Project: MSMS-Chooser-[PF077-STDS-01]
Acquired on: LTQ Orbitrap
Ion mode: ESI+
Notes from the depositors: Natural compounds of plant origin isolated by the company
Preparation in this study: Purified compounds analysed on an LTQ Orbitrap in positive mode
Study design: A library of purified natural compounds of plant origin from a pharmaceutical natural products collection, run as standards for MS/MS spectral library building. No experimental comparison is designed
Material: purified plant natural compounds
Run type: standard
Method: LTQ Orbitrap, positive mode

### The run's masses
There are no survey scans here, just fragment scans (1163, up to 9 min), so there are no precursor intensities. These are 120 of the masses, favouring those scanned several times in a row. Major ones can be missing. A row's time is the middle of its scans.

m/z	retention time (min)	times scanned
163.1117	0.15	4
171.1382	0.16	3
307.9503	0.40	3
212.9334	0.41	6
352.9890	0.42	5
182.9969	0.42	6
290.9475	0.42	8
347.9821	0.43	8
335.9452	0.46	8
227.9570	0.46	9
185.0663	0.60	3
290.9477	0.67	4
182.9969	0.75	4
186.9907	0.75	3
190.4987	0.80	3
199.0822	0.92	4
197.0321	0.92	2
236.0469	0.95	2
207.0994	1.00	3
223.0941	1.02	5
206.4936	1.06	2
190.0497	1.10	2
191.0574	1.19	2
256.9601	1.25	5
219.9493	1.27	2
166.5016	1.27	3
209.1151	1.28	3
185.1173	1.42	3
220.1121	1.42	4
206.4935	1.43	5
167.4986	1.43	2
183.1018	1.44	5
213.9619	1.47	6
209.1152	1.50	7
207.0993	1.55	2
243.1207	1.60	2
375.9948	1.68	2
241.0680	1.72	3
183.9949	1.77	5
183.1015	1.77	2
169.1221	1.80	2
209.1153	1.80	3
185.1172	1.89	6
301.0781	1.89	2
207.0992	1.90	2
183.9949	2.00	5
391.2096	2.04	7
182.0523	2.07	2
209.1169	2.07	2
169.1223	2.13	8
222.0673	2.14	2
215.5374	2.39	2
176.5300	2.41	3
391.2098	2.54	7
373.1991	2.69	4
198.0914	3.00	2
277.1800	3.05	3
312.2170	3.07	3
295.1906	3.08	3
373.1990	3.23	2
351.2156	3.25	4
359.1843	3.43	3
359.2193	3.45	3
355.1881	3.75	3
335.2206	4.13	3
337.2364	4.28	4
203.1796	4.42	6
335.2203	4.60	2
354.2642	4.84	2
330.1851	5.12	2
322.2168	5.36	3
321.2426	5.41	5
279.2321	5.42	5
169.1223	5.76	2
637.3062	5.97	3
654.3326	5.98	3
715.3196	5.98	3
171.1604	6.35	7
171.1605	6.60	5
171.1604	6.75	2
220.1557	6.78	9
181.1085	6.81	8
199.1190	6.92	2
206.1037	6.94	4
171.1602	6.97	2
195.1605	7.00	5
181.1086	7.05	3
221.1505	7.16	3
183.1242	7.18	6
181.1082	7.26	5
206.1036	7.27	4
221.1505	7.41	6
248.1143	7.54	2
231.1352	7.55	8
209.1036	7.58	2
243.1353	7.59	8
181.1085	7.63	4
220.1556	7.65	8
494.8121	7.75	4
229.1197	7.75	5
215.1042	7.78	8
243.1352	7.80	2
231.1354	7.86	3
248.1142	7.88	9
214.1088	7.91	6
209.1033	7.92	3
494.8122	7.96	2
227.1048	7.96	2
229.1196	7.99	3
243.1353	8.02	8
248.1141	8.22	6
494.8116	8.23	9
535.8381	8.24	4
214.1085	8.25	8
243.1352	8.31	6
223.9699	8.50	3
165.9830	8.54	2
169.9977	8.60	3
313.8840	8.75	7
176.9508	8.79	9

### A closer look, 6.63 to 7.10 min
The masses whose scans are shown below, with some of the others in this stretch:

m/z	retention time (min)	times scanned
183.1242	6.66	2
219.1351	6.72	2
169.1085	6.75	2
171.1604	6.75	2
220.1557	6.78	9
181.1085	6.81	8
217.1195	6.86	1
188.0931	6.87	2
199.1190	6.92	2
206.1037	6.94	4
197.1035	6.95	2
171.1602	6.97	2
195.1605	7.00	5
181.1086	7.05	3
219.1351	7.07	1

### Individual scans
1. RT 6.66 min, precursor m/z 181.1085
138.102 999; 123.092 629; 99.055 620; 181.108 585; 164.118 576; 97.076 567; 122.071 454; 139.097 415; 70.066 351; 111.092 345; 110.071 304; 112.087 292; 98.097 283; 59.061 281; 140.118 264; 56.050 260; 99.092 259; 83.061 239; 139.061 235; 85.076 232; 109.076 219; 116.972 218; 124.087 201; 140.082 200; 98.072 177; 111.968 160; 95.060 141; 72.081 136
C8H13N4O+; most likely C8H12N4O as [M+H]+. No structure assigned.
Peak formulas, by exact mass:
  m/z 56.050 C3H6N+
  m/z 59.061 C2H7N2+
  m/z 70.066 C4H8N+
  m/z 72.081 C4H10N+
  m/z 83.061 C4H7N2+
  m/z 85.076 C4H9N2+
  m/z 95.060 C5H7N2+
  m/z 97.076 C5H9N2+
  m/z 98.072 C4H8N3+
  m/z 98.097 C6H12N+
  m/z 99.055 C4H7N2O+
  m/z 99.092 C5H11N2+
  m/z 109.076 C6H9N2+
  m/z 110.071 C5H8N3+
  m/z 111.092 C6H11N2+
  m/z 112.087 C5H10N3+
  m/z 122.071 C6H8N3+
  m/z 123.092 C7H11N2+
  m/z 124.087 C6H10N3+
  m/z 138.102 C7H12N3+
  m/z 139.061 C5H7N4O+
  m/z 139.097 C6H11N4+
  m/z 140.082 C6H10N3O+
  m/z 181.108 precursor

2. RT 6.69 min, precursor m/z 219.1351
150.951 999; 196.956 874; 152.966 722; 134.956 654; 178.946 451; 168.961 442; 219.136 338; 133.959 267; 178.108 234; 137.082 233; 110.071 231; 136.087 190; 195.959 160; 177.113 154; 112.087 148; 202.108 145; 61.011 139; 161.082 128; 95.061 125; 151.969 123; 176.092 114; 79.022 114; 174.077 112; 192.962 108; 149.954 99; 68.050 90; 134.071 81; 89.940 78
Ion formula probably C10H15N6+. This spectrum alone may not be enough to confirm it. Much of the strong signal is not assigned to this ion.

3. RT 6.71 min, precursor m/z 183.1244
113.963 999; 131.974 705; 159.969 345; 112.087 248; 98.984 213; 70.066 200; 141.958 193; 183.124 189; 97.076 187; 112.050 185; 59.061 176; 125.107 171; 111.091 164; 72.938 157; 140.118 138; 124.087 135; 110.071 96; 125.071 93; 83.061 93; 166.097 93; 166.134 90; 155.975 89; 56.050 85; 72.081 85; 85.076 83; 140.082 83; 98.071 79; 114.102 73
C8H15N4O+; most likely C8H14N4O as [M+H]+. No structure assigned. Much of the strong signal is not assigned to this ion.

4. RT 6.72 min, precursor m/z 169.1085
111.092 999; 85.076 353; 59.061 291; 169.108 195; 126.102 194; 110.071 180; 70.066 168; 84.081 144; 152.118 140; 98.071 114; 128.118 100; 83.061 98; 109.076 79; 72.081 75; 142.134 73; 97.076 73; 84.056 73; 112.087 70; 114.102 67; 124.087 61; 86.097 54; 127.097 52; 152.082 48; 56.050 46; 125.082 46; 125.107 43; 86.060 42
Composition C7H13N4O+; not identified further.
Peak formulas, by exact mass:
  m/z 56.050 C3H6N+
  m/z 59.061 C2H7N2+
  m/z 70.066 C4H8N+
  m/z 72.081 C4H10N+
  m/z 83.061 C4H7N2+
  m/z 84.056 C3H6N3+
  m/z 84.081 C5H10N+
  m/z 85.076 C4H9N2+
  m/z 86.060 C4H8NO+
  m/z 86.097 C5H12N+
  m/z 97.076 C5H9N2+
  m/z 98.071 C4H8N3+
  m/z 109.076 C6H9N2+
  m/z 110.071 C5H8N3+
  m/z 111.092 C6H11N2+
  m/z 112.087 C5H10N3+
  m/z 114.102 C5H12N3+
  m/z 124.087 C6H10N3+
  m/z 125.082 C5H9N4+
  m/z 126.102 C6H12N3+
  m/z 127.097 C5H11N4+
  m/z 152.082 C7H10N3O+
  m/z 169.108 precursor

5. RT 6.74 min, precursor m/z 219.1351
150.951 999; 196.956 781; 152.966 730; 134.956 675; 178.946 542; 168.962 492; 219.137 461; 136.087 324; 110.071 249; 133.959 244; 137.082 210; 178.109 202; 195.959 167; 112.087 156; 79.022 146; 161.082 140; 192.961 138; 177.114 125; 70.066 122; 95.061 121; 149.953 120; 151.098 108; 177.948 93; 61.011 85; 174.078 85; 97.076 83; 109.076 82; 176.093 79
Ion formula probably C10H15N6+. This spectrum alone may not be enough to confirm it. Much of the strong signal is not assigned to this ion.

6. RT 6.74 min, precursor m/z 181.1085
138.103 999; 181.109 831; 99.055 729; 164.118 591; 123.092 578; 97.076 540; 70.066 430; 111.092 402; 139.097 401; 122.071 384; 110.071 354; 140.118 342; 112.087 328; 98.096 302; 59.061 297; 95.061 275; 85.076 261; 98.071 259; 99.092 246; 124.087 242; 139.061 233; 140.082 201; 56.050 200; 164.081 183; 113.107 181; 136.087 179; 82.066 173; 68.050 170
C8H13N4O+; most likely C8H12N4O as [M+H]+. No structure assigned.
Peak formulas, by exact mass:
  m/z 56.050 C3H6N+
  m/z 59.061 C2H7N2+
  m/z 68.050 C4H6N+
  m/z 70.066 C4H8N+
  m/z 82.066 C5H8N+
  m/z 85.076 C4H9N2+
  m/z 95.061 C5H7N2+
  m/z 97.076 C5H9N2+
  m/z 98.071 C4H8N3+
  m/z 98.096 C6H12N+
  m/z 99.055 C4H7N2O+
  m/z 99.092 C5H11N2+
  m/z 110.071 C5H8N3+
  m/z 111.092 C6H11N2+
  m/z 112.087 C5H10N3+
  m/z 113.107 C6H13N2+
  m/z 122.071 C6H8N3+
  m/z 123.092 C7H11N2+
  m/z 124.087 C6H10N3+
  m/z 136.087 C7H10N3+
  m/z 138.103 C7H12N3+
  m/z 139.061 C5H7N4O+
  m/z 139.097 C6H11N4+
  m/z 140.082 C6H10N3O+
  m/z 164.081 C8H10N3O+
  m/z 181.109 precursor

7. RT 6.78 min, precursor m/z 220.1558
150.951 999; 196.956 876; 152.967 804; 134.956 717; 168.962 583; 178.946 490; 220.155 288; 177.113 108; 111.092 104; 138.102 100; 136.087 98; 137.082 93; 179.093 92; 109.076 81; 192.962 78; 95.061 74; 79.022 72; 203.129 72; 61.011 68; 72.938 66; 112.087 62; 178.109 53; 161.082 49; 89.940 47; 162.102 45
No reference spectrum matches. No confident formula. Fragments with one fitting formula: 111.092 C6H11N2+, 95.061 C5H7N2+.

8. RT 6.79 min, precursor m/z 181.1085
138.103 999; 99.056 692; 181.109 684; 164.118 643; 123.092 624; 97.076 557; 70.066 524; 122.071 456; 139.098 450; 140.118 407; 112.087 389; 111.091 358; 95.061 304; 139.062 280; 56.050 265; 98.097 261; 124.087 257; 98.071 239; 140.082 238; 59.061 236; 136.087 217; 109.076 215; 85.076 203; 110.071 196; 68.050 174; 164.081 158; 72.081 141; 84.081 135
C8H13N4O+; most likely C8H12N4O as [M+H]+. No structure assigned.
Peak formulas, by exact mass:
  m/z 56.050 C3H6N+
  m/z 59.061 C2H7N2+
  m/z 68.050 C4H6N+
  m/z 70.066 C4H8N+
  m/z 72.081 C4H10N+
  m/z 84.081 C5H10N+
  m/z 85.076 C4H9N2+
  m/z 95.061 C5H7N2+
  m/z 97.076 C5H9N2+
  m/z 98.071 C4H8N3+
  m/z 98.097 C6H12N+
  m/z 99.056 C4H7N2O+
  m/z 109.076 C6H9N2+
  m/z 110.071 C5H8N3+
  m/z 111.091 C6H11N2+
  m/z 112.087 C5H10N3+
  m/z 122.071 C6H8N3+
  m/z 123.092 C7H11N2+
  m/z 124.087 C6H10N3+
  m/z 136.087 C7H10N3+
  m/z 138.103 C7H12N3+
  m/z 139.062 C5H7N4O+
  m/z 139.098 C6H11N4+
  m/z 140.082 C6H10N3O+
  m/z 164.081 C8H10N3O+
  m/z 181.109 precursor

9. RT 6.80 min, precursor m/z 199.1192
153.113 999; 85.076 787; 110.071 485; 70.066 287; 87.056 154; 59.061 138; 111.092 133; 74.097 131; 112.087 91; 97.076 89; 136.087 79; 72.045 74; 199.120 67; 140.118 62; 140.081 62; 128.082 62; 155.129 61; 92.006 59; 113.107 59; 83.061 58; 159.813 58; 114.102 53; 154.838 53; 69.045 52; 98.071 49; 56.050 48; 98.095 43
C8H15N4O2+; most likely C8H14N4O2 as [M+H]+. No structure assigned.
Peak formulas, by exact mass:
  m/z 56.050 C3H6N+
  m/z 59.061 C2H7N2+
  m/z 69.045 C3H5N2+
  m/z 70.066 C4H8N+
  m/z 72.045 C3H6NO+
  m/z 74.097 C4H12N+
  m/z 83.061 C4H7N2+
  m/z 85.076 C4H9N2+
  m/z 87.056 C3H7N2O+
  m/z 97.076 C5H9N2+
  m/z 98.071 C4H8N3+
  m/z 98.095 C6H12N+
  m/z 110.071 C5H8N3+
  m/z 111.092 C6H11N2+
  m/z 112.087 C5H10N3+
  m/z 113.107 C6H13N2+
  m/z 114.102 C5H12N3+
  m/z 128.082 C5H10N3O+
  m/z 136.087 C7H10N3+
  m/z 140.081 C6H10N3O+
  m/z 140.118 C7H14N3+
  m/z 153.113 C7H13N4+
  m/z 155.129 C7H15N4+
  m/z 199.120 precursor

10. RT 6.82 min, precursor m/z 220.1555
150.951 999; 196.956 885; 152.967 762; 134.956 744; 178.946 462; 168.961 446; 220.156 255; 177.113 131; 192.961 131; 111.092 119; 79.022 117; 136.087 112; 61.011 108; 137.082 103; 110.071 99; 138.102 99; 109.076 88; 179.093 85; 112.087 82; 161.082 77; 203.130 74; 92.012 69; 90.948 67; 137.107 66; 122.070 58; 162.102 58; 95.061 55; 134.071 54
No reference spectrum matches. No confident formula. Fragments with one fitting formula: 111.092 C6H11N2+, 109.076 C6H9N2+, 95.061 C5H7N2+.

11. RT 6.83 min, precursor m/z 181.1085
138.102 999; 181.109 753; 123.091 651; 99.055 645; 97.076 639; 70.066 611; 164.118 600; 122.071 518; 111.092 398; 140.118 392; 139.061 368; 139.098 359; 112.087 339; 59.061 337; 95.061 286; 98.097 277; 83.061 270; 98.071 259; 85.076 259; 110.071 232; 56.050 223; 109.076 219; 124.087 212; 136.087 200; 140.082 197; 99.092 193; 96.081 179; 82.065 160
C8H13N4O+; most likely C8H12N4O as [M+H]+. No structure assigned.
Peak formulas, by exact mass:
  m/z 56.050 C3H6N+
  m/z 59.061 C2H7N2+
  m/z 70.066 C4H8N+
  m/z 82.065 C5H8N+
  m/z 83.061 C4H7N2+
  m/z 85.076 C4H9N2+
  m/z 95.061 C5H7N2+
  m/z 96.081 C6H10N+
  m/z 97.076 C5H9N2+
  m/z 98.071 C4H8N3+
  m/z 98.097 C6H12N+
  m/z 99.055 C4H7N2O+
  m/z 99.092 C5H11N2+
  m/z 109.076 C6H9N2+
  m/z 110.071 C5H8N3+
  m/z 111.092 C6H11N2+
  m/z 112.087 C5H10N3+
  m/z 122.071 C6H8N3+
  m/z 123.091 C7H11N2+
  m/z 124.087 C6H10N3+
  m/z 136.087 C7H10N3+
  m/z 138.102 C7H12N3+
  m/z 139.061 C5H7N4O+
  m/z 139.098 C6H11N4+
  m/z 140.082 C6H10N3O+
  m/z 181.109 precursor

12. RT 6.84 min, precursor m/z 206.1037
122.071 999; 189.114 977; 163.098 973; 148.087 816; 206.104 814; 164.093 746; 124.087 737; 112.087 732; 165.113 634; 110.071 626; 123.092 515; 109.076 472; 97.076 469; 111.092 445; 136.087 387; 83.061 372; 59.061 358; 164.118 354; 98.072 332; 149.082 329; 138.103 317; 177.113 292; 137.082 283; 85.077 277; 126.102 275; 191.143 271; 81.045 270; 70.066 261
Composition C9H12N5O+; not identified further. Another ion of the same compound would help confirm this.
Peak formulas, by exact mass:
  m/z 59.061 C2H7N2+
  m/z 70.066 C4H8N+
  m/z 81.045 C4H5N2+
  m/z 83.061 C4H7N2+
  m/z 85.077 C4H9N2+
  m/z 97.076 C5H9N2+
  m/z 98.072 C4H8N3+
  m/z 109.076 C6H9N2+
  m/z 110.071 C5H8N3+
  m/z 111.092 C6H11N2+
  m/z 112.087 C5H10N3+
  m/z 122.071 C6H8N3+
  m/z 123.092 C7H11N2+
  m/z 124.087 C6H10N3+
  m/z 136.087 C7H10N3+
  m/z 137.082 C6H9N4+
  m/z 138.103 C7H12N3+
  m/z 148.087 C8H10N3+
  m/z 149.082 C7H9N4+
  m/z 163.098 C8H11N4+
  m/z 164.093 C7H10N5+
  m/z 206.104 precursor

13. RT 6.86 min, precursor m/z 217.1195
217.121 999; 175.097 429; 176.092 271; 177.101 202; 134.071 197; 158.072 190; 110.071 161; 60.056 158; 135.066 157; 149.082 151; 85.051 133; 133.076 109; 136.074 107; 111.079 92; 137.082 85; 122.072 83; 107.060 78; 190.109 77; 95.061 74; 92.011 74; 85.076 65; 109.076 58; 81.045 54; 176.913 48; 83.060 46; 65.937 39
Ion formula probably C10H13N6+.
Peak formulas, by exact mass:
  m/z 81.045 C4H5N2+
  m/z 83.060 C4H7N2+
  m/z 85.076 C4H9N2+
  m/z 95.061 C5H7N2+
  m/z 107.060 C6H7N2+
  m/z 109.076 C6H9N2+
  m/z 110.071 C5H8N3+
  m/z 122.072 C6H8N3+
  m/z 133.076 C8H9N2+
  m/z 134.071 C7H8N3+
  m/z 135.066 C6H7N4+
  m/z 137.082 C6H9N4+
  m/z 149.082 C7H9N4+
  m/z 158.072 C9H8N3+
  m/z 175.097 C9H11N4+
  m/z 176.092 C8H10N5+
  m/z 190.109 C9H12N5+
  m/z 217.121 precursor

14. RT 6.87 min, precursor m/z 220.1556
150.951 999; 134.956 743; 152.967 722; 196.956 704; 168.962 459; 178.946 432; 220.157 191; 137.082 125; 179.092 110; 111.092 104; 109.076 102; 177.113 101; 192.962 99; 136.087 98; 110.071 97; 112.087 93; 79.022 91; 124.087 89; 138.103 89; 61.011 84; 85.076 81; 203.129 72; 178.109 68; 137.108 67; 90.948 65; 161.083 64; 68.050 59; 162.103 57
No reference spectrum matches. No confident formula. Fragments with one fitting formula: 137.108 C8H13N2+, 111.092 C6H11N2+, 109.076 C6H9N2+, 85.076 C4H9N2+.

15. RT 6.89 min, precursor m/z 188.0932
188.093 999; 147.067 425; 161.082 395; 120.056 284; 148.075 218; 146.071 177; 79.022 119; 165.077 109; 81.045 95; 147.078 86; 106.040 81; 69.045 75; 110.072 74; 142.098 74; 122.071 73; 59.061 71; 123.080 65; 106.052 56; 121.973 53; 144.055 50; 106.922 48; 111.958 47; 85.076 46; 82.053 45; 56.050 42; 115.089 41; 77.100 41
Composition C9H10N5+; not identified further. A better scan would help confirm this.
Peak formulas, by exact mass:
  m/z 56.050 C3H6N+
  m/z 69.045 C3H5N2+
  m/z 81.045 C4H5N2+
  m/z 106.040 C5H4N3+
  m/z 110.072 C5H8N3+
  m/z 120.056 C6H6N3+
  m/z 122.071 C6H8N3+
  m/z 144.055 C8H6N3+
  m/z 146.071 C8H8N3+
  m/z 147.067 C7H7N4+
  m/z 161.082 C8H9N4+
  m/z 188.093 precursor

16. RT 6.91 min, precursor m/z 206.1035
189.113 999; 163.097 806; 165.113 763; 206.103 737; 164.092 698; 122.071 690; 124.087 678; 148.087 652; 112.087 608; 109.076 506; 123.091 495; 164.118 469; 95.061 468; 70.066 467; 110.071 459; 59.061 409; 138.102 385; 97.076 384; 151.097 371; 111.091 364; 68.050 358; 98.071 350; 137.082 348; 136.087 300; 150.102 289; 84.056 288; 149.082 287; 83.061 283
Composition C9H12N5O+; not identified further. Another ion of the same compound would help confirm this.
Peak formulas, by exact mass:
  m/z 59.061 C2H7N2+
  m/z 68.050 C4H6N+
  m/z 70.066 C4H8N+
  m/z 83.061 C4H7N2+
  m/z 84.056 C3H6N3+
  m/z 95.061 C5H7N2+
  m/z 97.076 C5H9N2+
  m/z 98.071 C4H8N3+
  m/z 109.076 C6H9N2+
  m/z 110.071 C5H8N3+
  m/z 111.091 C6H11N2+
  m/z 112.087 C5H10N3+
  m/z 122.071 C6H8N3+
  m/z 123.091 C7H11N2+
  m/z 124.087 C6H10N3+
  m/z 136.087 C7H10N3+
  m/z 137.082 C6H9N4+
  m/z 138.102 C7H12N3+
  m/z 148.087 C8H10N3+
  m/z 149.082 C7H9N4+
  m/z 150.102 C8H12N3+
  m/z 151.097 C7H11N4+
  m/z 163.097 C8H11N4+
  m/z 164.092 C7H10N5+
  m/z 206.103 precursor

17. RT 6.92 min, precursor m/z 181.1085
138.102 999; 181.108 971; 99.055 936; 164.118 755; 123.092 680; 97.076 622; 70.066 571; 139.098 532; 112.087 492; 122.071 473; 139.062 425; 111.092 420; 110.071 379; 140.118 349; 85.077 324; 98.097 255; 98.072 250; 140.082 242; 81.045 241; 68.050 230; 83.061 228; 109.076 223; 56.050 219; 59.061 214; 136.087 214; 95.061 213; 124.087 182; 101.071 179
C8H13N4O+; most likely C8H12N4O as [M+H]+. No structure assigned.
Peak formulas, by exact mass:
  m/z 56.050 C3H6N+
  m/z 59.061 C2H7N2+
  m/z 68.050 C4H6N+
  m/z 70.066 C4H8N+
  m/z 81.045 C4H5N2+
  m/z 83.061 C4H7N2+
  m/z 85.077 C4H9N2+
  m/z 95.061 C5H7N2+
  m/z 97.076 C5H9N2+
  m/z 98.072 C4H8N3+
  m/z 98.097 C6H12N+
  m/z 99.055 C4H7N2O+
  m/z 101.071 C4H9N2O+
  m/z 109.076 C6H9N2+
  m/z 110.071 C5H8N3+
  m/z 111.092 C6H11N2+
  m/z 112.087 C5H10N3+
  m/z 122.071 C6H8N3+
  m/z 123.092 C7H11N2+
  m/z 124.087 C6H10N3+
  m/z 136.087 C7H10N3+
  m/z 138.102 C7H12N3+
  m/z 139.062 C5H7N4O+
  m/z 139.098 C6H11N4+
  m/z 140.082 C6H10N3O+
  m/z 181.108 precursor

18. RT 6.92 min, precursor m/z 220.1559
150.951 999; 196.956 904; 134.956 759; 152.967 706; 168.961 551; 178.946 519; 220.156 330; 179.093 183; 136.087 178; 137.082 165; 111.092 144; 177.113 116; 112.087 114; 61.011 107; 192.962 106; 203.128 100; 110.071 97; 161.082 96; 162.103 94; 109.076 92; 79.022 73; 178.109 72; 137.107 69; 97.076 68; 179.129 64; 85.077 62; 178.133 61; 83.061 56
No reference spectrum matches. No confident formula. Fragments with one fitting formula: 137.107 C8H13N2+, 111.092 C6H11N2+, 109.076 C6H9N2+, 97.076 C5H9N2+, 85.077 C4H9N2+, 83.061 C4H7N2+.

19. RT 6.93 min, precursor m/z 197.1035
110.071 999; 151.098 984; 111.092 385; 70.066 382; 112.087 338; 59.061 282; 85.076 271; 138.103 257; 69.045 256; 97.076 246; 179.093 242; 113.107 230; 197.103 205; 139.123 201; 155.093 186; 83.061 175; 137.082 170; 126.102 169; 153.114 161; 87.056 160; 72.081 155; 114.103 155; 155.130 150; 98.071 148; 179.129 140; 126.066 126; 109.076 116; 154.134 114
Ion formula probably C8H13N4O2+.
Peak formulas, by exact mass:
  m/z 59.061 C2H7N2+
  m/z 69.045 C3H5N2+
  m/z 70.066 C4H8N+
  m/z 72.081 C4H10N+
  m/z 83.061 C4H7N2+
  m/z 85.076 C4H9N2+
  m/z 87.056 C3H7N2O+
  m/z 97.076 C5H9N2+
  m/z 98.071 C4H8N3+
  m/z 109.076 C6H9N2+
  m/z 110.071 C5H8N3+
  m/z 111.092 C6H11N2+
  m/z 112.087 C5H10N3+
  m/z 113.107 C6H13N2+
  m/z 114.103 C5H12N3+
  m/z 126.066 C5H8N3O+
  m/z 126.102 C6H12N3+
  m/z 137.082 C6H9N4+
  m/z 138.103 C7H12N3+
  m/z 151.098 C7H11N4+
  m/z 153.114 C7H13N4+
  m/z 155.093 C6H11N4O+
  m/z 179.093 C8H11N4O+
  m/z 197.103 precursor

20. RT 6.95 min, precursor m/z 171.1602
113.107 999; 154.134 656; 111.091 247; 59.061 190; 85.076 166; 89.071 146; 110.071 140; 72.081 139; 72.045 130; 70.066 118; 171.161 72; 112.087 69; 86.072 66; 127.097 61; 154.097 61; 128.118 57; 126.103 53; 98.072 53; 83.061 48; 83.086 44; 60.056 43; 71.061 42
C8H19N4+; most likely C8H18N4 as [M+H]+. No structure assigned.
Peak formulas, by exact mass:
  m/z 59.061 C2H7N2+
  m/z 70.066 C4H8N+
  m/z 71.061 C3H7N2+
  m/z 72.081 C4H10N+
  m/z 83.061 C4H7N2+
  m/z 83.086 C6H11+
  m/z 85.076 C4H9N2+
  m/z 86.072 C3H8N3+
  m/z 98.072 C4H8N3+
  m/z 111.091 C6H11N2+
  m/z 112.087 C5H10N3+
  m/z 113.107 C6H13N2+
  m/z 126.103 C6H12N3+
  m/z 127.097 C5H11N4+
  m/z 128.118 C6H14N3+
  m/z 154.134 C8H16N3+
  m/z 171.161 precursor

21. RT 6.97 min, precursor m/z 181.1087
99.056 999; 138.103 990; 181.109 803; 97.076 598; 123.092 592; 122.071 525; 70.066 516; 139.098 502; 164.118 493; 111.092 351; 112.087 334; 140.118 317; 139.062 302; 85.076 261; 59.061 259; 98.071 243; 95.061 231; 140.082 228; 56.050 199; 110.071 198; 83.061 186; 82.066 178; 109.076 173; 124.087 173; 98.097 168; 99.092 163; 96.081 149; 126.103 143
C8H13N4O+; most likely C8H12N4O as [M+H]+. No structure assigned.
Peak formulas, by exact mass:
  m/z 56.050 C3H6N+
  m/z 59.061 C2H7N2+
  m/z 70.066 C4H8N+
  m/z 82.066 C5H8N+
  m/z 83.061 C4H7N2+
  m/z 85.076 C4H9N2+
  m/z 95.061 C5H7N2+
  m/z 96.081 C6H10N+
  m/z 97.076 C5H9N2+
  m/z 98.071 C4H8N3+
  m/z 98.097 C6H12N+
  m/z 99.056 C4H7N2O+
  m/z 99.092 C5H11N2+
  m/z 109.076 C6H9N2+
  m/z 110.071 C5H8N3+
  m/z 111.092 C6H11N2+
  m/z 112.087 C5H10N3+
  m/z 122.071 C6H8N3+
  m/z 123.092 C7H11N2+
  m/z 124.087 C6H10N3+
  m/z 126.103 C6H12N3+
  m/z 138.103 C7H12N3+
  m/z 139.062 C5H7N4O+
  m/z 139.098 C6H11N4+
  m/z 140.082 C6H10N3O+
  m/z 181.109 precursor

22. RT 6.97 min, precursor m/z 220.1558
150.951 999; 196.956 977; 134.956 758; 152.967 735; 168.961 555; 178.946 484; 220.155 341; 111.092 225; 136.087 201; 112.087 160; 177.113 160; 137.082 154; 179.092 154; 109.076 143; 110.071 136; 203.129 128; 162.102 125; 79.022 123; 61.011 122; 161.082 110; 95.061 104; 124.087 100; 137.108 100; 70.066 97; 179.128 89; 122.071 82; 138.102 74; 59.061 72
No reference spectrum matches. No confident formula. Precursor loses NH3 to 203.129, C3H9N to 161.082. Fragments with one fitting formula: 137.108 C8H13N2+, 111.092 C6H11N2+, 109.076 C6H9N2+, 95.061 C5H7N2+, 70.066 C4H8N+, 59.061 C2H7N2+.

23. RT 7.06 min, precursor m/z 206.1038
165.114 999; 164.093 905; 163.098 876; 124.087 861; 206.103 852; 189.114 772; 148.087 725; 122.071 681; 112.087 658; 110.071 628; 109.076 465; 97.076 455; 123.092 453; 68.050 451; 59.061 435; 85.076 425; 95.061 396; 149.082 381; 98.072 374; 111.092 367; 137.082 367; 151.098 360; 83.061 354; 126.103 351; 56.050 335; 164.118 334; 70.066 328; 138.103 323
Composition C9H12N5O+; not identified further. Another ion of the same compound would help confirm this.
Peak formulas, by exact mass:
  m/z 56.050 C3H6N+
  m/z 59.061 C2H7N2+
  m/z 68.050 C4H6N+
  m/z 70.066 C4H8N+
  m/z 83.061 C4H7N2+
  m/z 85.076 C4H9N2+
  m/z 95.061 C5H7N2+
  m/z 97.076 C5H9N2+
  m/z 98.072 C4H8N3+
  m/z 109.076 C6H9N2+
  m/z 110.071 C5H8N3+
  m/z 111.092 C6H11N2+
  m/z 112.087 C5H10N3+
  m/z 122.071 C6H8N3+
  m/z 123.092 C7H11N2+
  m/z 124.087 C6H10N3+
  m/z 137.082 C6H9N4+
  m/z 138.103 C7H12N3+
  m/z 148.087 C8H10N3+
  m/z 149.082 C7H9N4+
  m/z 151.098 C7H11N4+
  m/z 163.098 C8H11N4+
  m/z 164.093 C7H10N5+
  m/z 206.103 precursor

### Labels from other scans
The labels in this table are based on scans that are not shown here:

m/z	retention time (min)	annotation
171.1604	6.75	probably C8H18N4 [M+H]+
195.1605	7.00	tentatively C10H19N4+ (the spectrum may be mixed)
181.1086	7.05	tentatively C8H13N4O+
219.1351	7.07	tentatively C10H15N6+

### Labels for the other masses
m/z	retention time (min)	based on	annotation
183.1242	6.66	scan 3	probably C8H14N4O [M+H]+ (the spectrum may be mixed)
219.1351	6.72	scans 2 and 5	tentatively C10H15N6+ (the spectrum may be mixed)
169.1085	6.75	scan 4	C7H13N4O+
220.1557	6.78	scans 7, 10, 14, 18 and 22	unlabelled
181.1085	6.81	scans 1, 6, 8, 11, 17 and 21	probably C8H12N4O [M+H]+
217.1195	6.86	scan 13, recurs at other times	tentatively C10H13N6+ (perhaps background, or a peak's tail)
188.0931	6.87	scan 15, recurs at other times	probably C9H10N5+ (perhaps background, or a peak's tail)
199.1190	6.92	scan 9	probably C8H14N4O2 [M+H]+
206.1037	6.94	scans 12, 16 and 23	probably C9H12N5O+
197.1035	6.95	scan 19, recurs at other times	tentatively C8H13N4O2+ (perhaps background, or a peak's tail)
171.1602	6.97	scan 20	probably C8H18N4 [M+H]+